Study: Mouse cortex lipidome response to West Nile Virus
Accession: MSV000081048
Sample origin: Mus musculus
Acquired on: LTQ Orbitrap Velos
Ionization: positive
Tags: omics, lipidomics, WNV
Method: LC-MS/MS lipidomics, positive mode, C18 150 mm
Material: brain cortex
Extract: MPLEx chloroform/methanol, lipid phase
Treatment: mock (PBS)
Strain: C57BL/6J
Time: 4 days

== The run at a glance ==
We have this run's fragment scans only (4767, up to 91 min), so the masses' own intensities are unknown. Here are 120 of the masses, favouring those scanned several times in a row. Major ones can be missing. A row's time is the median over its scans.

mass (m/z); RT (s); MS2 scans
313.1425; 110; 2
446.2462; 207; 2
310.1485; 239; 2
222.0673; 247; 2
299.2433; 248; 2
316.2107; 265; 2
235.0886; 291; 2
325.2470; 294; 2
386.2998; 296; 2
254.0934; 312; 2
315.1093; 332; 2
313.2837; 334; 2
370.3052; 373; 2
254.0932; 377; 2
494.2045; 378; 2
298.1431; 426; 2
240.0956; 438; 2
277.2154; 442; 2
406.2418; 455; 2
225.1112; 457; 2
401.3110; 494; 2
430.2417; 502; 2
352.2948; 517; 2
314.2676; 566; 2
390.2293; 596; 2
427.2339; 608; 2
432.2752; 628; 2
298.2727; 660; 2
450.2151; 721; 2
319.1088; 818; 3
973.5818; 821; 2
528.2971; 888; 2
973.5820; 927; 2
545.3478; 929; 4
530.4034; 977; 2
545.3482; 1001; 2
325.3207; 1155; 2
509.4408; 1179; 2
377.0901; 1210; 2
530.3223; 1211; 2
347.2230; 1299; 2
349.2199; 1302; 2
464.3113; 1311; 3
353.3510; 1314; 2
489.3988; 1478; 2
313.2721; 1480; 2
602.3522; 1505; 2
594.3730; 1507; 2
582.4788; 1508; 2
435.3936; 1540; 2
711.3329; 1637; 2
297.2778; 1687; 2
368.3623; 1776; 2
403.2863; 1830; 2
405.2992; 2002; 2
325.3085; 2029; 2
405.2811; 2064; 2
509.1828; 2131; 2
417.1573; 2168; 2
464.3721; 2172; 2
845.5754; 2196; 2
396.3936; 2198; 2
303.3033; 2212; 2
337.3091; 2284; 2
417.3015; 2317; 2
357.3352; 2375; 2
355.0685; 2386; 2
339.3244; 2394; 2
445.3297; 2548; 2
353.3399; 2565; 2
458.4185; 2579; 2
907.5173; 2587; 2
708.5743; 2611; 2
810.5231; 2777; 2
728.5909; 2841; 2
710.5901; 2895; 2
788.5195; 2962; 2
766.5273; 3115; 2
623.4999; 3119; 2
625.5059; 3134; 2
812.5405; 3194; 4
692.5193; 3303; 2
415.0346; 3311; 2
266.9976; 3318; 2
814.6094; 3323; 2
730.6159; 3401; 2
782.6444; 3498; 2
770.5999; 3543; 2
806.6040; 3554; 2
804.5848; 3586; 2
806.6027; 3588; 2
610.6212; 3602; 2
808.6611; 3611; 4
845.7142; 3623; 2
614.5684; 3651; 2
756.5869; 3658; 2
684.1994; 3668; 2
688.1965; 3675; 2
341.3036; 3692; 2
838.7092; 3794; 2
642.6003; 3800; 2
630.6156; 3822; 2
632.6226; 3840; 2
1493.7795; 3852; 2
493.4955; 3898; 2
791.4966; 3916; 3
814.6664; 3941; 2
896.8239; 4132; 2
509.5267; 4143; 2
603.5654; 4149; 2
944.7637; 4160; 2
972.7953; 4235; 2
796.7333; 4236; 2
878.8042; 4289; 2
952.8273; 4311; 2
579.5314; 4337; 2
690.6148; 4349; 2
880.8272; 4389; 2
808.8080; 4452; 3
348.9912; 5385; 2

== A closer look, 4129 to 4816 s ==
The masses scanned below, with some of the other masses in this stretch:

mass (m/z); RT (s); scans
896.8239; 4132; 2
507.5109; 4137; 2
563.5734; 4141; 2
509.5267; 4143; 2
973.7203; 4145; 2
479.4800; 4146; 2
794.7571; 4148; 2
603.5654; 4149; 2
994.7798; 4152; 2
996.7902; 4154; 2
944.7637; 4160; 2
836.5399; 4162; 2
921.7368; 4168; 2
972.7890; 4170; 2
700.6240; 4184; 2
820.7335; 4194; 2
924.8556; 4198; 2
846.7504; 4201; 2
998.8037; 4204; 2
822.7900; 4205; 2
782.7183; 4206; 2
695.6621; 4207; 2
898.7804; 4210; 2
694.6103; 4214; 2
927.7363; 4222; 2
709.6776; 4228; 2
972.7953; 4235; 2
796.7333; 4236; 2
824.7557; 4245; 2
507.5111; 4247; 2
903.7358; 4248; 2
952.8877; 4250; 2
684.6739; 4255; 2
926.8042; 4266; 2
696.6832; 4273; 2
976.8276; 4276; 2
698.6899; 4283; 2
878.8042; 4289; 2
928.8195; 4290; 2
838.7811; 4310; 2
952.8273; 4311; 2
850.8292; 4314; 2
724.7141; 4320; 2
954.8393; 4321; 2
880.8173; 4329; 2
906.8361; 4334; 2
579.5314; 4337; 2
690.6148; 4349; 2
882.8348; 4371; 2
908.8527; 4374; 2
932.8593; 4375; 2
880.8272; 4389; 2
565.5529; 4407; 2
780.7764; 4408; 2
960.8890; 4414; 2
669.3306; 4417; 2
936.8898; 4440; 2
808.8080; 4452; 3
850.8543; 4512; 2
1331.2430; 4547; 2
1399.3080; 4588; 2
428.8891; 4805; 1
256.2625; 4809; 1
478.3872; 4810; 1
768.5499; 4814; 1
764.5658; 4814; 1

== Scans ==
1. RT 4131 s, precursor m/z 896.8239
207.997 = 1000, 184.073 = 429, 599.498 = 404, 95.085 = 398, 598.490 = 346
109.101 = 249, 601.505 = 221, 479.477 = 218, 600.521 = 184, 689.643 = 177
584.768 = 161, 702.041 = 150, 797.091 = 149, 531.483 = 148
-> Fragments with one fitting formula: 109.101 C8H13+, 95.085 C7H11+. No formula scored well. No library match.

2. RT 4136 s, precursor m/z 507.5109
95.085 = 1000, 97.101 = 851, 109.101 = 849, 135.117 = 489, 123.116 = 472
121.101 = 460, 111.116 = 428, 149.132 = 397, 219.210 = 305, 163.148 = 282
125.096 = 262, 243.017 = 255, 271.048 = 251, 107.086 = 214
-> Ion formula probably C34H67O2+. Confidence 0.78.
Annotated peaks: 219.210 C16H27+; 163.148 C12H19+; 149.132 C11H17+; 135.117 C10H15+; 125.096 C8H13O+; 123.116 C9H15+; 121.101 C9H13+; 111.116 C8H15+; 109.101 C8H13+; 107.086 C8H11+; 97.101 C7H13+; 95.085 C7H11+

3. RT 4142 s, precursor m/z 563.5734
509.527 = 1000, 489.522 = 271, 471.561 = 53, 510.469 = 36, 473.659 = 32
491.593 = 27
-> Candidate ion formulas, none certain: C38H75O2+ 0.36. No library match.

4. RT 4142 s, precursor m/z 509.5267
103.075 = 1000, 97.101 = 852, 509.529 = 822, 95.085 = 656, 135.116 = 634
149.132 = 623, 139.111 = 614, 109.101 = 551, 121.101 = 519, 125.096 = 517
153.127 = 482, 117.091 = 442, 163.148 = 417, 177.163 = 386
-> [M+H]+ of C34H68O2; a weak lead is Methyl Tritriacontanoate, CCCCCCCCCCCCCCCCCCCCCCCCCCCCCCCCC(=O)OC or something close to it. Confidence 0.51. Class: Fatty Acyls.
Possible structures for C34H68O2 [M+H]+ (probability): Methyl Tritriacontanoate, CCCCCCCCCCCCCCCCCCCCCCCCCCCCCCCCC(=O)OC (0.14); decyl tetracosanoate, CCCCCCCCCCCCCCCCCCCCCCCC(=O)OCCCCCCCCCC (0.08); octyl hexacosanoate, CCCCCCCCCCCCCCCCCCCCCCCCCC(=O)OCCCCCCCC (0.06); not listed (0.72)
Annotated peaks: 509.529 C34H69O2+ (precursor); 177.163 C13H21+; 163.148 C12H19+; 153.127 C10H17O+; 149.132 C11H17+; 139.111 C9H15O+; 135.116 C10H15+; 125.096 C8H13O+; 121.101 C9H13+; 117.091 C6H13O2+; 109.101 C8H13+; 103.075 C5H11O2+; 97.101 C7H13+; 95.085 C7H11+

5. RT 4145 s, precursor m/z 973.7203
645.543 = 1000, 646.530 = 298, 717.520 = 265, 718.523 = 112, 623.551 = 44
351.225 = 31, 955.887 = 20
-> Ion formula probably C63H98NaO6+.

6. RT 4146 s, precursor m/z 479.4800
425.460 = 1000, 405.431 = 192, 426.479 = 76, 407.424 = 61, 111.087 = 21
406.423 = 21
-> Ion formula probably C32H63O2+. This scan alone may not settle the call. Some main peaks are unassigned, so the spectrum may be mixed.

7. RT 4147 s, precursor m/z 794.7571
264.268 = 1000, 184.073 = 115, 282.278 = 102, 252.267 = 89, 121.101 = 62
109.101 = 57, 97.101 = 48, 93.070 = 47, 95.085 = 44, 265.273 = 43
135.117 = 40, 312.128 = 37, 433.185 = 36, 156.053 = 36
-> C50H100NO5+; most likely C50H99NO5 as [M+H]+. No structure assigned. Confidence 0.76.
Possible structures for C50H99NO5 [M+H]+ (probability): CCCCCCCCCCCCCC=CC(O)C(CO)NC(=O)CCCCCCCCCCCCCCCOCCCCCCCCCCCCCCCCO (0.17); CCCCCCCCCCCCCC=CC(O)C(CO)NC(=O)CCCCCCCCCCCCCCCCCCCCCCCCCCCCCOCCO (in silico) (0.04); not listed (0.79)
Annotated peaks: 282.278 C18H36NO+; 264.268 C18H34N+; 252.267 C17H34N+; 135.117 C10H15+; 121.101 C9H13+; 109.101 C8H13+; 97.101 C7H13+; 95.085 C7H11+; 93.070 C7H9+

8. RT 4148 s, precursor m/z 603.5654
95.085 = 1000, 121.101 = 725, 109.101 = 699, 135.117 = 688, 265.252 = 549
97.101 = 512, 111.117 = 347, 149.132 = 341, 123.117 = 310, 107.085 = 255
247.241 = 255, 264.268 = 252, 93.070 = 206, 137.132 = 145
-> The ion is best explained as C40H75O3+.
Annotated peaks: 265.252 C18H33O+; 247.241 C18H31+; 149.132 C11H17+; 137.132 C10H17+; 135.117 C10H15+; 123.117 C9H15+; 121.101 C9H13+; 111.117 C8H15+; 109.101 C8H13+; 107.085 C8H11+; 97.101 C7H13+; 95.085 C7H11+; 93.070 C7H9+

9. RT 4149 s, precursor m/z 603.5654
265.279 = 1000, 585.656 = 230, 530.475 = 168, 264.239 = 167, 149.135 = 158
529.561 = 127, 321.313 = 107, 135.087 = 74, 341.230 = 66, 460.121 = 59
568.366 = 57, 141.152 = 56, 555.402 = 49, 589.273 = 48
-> Ion formula probably C38H76NaO3+. Another ion of the same compound would help confirm this.

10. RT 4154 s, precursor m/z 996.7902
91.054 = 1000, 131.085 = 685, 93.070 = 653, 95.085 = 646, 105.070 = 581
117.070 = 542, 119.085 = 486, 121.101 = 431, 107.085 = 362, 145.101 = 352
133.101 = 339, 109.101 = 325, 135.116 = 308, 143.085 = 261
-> Ion formula probably C65H104NO6+.

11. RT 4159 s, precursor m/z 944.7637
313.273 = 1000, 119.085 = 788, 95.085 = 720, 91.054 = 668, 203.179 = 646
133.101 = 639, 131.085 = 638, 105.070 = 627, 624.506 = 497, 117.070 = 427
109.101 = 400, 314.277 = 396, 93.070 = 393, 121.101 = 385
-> TG 58:10, C61H98O6, [M+NH4]+ (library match). Sum composition; the individual chains are not resolved.
Annotated peaks: 313.273 C19H37O3+; 203.179 C15H23+; 133.101 C10H13+; 131.085 C10H11+; 121.101 C9H13+; 119.085 C9H11+; 117.070 C9H9+; 109.101 C8H13+; 105.070 C8H9+; 95.085 C7H11+; 93.070 C7H9+; 91.054 C7H7+

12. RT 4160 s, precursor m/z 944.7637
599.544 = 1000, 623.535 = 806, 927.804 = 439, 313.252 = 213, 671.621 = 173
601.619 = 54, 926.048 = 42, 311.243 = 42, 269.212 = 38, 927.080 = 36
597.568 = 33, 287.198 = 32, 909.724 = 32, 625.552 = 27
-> Ion formula probably C61H102NO6+. Confidence 0.51.
Annotated peaks: 671.621 C44H81NO3+•; 599.544 C43H69N+•; 313.252 C22H33O+

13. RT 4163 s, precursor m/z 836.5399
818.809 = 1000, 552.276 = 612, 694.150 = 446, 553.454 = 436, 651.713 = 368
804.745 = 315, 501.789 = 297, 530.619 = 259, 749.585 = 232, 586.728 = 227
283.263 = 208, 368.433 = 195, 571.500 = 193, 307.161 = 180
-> The ion is C46H79NO10P+. This scan alone may not settle the call.

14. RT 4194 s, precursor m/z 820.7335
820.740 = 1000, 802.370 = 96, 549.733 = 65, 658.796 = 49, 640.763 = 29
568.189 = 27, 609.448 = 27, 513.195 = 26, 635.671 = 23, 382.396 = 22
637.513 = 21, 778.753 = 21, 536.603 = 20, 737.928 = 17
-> The ion is C51H98NO6+. This scan alone may not settle the call.

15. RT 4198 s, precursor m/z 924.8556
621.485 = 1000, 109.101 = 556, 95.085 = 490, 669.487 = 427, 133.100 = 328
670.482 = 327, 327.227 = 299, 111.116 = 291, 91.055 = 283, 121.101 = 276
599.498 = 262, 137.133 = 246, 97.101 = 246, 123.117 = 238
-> Fragments with one fitting formula: 137.133 C10H17+, 133.100 C10H13+, 123.117 C9H15+, 121.101 C9H13+, 111.116 C8H15+, 109.101 C8H13+, 97.101 C7H13+, 95.085 C7H11+, 91.055 C7H7+. No formula scored well. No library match.

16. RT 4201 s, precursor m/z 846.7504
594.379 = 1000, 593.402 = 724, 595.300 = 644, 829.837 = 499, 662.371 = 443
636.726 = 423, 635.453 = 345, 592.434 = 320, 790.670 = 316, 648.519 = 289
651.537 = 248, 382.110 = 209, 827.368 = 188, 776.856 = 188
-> Ion formula probably C53H100NO6+.

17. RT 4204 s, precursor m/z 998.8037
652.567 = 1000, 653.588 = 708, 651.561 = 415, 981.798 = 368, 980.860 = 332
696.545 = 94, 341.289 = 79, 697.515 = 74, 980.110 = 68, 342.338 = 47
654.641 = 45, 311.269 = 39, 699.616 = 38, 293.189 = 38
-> The ion is C65H106NO6+. What was isolated is the M+2 isotope of that ion. Confidence 0.90.

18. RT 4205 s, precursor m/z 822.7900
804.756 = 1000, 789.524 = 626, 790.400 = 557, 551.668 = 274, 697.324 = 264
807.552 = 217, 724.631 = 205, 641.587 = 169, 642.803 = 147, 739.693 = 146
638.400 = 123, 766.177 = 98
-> Ion formula probably C52H104NO5+. This scan alone may not settle the call.

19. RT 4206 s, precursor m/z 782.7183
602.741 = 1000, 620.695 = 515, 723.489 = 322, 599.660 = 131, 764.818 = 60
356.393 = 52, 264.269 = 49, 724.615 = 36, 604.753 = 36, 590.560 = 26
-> Ion formula probably C48H96NO6+. Some main peaks are unassigned, so the spectrum may be mixed.

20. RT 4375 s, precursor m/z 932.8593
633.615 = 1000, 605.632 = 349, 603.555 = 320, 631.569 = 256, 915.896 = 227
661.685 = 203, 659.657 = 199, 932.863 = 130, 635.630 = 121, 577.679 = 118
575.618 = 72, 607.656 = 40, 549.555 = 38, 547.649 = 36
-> Ion formula probably C59H114NO6+.
Annotated peaks: 932.863 C59H114NO6+ (precursor); 661.685 C45H89O2+; 635.630 C42H83O3+; 633.615 C42H81O3+; 603.555 C36H75O6+

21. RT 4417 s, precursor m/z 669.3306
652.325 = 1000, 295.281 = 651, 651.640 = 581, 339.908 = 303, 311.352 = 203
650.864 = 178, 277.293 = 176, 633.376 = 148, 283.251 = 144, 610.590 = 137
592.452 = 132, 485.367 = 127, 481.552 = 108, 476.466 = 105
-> Ion formula probably C30H53O16+. This scan alone may not settle the call.

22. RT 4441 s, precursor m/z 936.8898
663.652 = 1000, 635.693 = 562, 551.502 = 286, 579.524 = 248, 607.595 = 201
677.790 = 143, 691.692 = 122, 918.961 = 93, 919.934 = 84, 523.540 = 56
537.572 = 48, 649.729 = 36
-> The ion is C59H118NO6+. Confidence 1.00.
Annotated peaks: 691.692 C46H91O3+; 551.502 C35H67O4+

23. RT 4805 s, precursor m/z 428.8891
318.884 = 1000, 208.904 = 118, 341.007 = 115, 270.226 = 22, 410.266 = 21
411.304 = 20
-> Ion formula probably C9H16Cl6O4P+. This scan alone may not settle the call.

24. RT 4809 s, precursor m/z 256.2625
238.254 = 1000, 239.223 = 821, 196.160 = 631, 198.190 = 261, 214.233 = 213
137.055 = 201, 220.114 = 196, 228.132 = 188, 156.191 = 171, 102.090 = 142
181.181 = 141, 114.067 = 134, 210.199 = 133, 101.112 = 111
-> Ion formula probably C16H34NO+.

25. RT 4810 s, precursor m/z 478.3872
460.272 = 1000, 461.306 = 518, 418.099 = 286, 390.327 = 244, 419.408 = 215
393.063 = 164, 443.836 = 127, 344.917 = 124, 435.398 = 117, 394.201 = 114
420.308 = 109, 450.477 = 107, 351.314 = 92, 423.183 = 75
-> Ion formula probably C29H52NO4+.

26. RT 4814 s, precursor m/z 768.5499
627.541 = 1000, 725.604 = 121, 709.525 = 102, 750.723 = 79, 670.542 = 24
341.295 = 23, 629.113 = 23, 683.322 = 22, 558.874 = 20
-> Ion formula probably C43H79NO8P+.

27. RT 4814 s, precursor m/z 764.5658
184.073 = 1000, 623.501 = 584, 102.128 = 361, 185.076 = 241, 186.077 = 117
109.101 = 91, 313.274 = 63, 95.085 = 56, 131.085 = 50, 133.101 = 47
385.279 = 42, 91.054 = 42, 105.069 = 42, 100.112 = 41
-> Fragments with one fitting formula: 131.085 C10H11+, 109.101 C8H13+, 102.128 C6H16N+, 95.085 C7H11+. No formula scored well. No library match.

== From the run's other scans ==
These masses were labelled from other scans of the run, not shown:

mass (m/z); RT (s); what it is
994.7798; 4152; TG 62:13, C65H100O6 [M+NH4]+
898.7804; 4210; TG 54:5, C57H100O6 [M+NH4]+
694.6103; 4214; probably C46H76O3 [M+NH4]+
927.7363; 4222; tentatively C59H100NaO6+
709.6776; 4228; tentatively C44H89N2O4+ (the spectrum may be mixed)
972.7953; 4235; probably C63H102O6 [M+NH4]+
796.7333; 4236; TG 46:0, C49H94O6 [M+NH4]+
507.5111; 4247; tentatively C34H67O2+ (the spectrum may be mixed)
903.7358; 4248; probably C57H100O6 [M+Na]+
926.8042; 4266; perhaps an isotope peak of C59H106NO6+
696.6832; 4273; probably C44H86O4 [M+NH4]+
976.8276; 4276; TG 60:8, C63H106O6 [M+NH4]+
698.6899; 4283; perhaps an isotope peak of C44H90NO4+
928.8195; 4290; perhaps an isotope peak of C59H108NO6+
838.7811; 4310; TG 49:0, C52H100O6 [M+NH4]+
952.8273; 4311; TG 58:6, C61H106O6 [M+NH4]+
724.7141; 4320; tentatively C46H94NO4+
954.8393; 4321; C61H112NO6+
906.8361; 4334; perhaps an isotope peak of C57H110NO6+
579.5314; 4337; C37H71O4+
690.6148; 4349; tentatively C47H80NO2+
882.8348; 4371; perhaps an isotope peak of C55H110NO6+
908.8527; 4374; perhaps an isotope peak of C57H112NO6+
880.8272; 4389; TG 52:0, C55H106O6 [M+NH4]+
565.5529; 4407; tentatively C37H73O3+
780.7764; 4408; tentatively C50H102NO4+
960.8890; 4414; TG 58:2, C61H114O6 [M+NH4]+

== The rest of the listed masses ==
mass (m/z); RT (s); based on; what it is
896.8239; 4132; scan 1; unlabelled
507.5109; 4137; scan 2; tentatively C34H67O2+
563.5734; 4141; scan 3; unlabelled
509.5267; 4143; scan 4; tentatively Methyl Tritriacontanoate or an isomer, C34H68O2 [M+H]+
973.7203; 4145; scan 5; tentatively C63H98NaO6+
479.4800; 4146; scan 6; tentatively C32H63O2+ (the spectrum may be mixed)
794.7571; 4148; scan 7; probably C50H99NO5 [M+H]+
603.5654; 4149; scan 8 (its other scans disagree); C40H75O3+
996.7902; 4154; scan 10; perhaps an isotope peak of C65H104NO6+
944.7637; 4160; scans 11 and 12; putatively TG 58:10, C61H98O6 [M+NH4]+
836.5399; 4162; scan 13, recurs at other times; probably C46H79NO10P+ (perhaps background, or a peak's tail)
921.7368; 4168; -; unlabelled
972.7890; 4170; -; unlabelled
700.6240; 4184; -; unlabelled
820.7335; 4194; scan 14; probably C51H98NO6+
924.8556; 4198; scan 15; unlabelled
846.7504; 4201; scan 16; tentatively C53H100NO6+
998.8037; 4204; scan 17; perhaps an isotope peak of C65H106NO6+
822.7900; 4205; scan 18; tentatively C52H104NO5+
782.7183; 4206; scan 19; tentatively C48H96NO6+ (the spectrum may be mixed)
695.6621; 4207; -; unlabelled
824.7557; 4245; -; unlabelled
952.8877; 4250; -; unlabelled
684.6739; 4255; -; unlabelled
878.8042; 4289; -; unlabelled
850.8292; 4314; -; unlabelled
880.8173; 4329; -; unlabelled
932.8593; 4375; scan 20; tentatively C59H114NO6+
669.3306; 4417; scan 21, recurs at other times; tentatively C30H53O16+ (perhaps background, or a peak's tail)
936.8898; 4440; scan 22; C59H118NO6+
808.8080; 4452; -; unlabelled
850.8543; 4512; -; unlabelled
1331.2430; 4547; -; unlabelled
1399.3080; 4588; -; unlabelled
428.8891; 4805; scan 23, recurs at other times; tentatively C9H16Cl6O4P+ (perhaps background, or a peak's tail)
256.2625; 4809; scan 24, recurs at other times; tentatively C16H34NO+ (perhaps background, or a peak's tail)
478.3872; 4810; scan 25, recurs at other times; tentatively C29H52NO4+ (perhaps background, or a peak's tail)
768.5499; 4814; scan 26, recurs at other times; tentatively C43H79NO8P+ (perhaps background, or a peak's tail)
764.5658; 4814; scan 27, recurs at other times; unlabelled (perhaps background, or a peak's tail)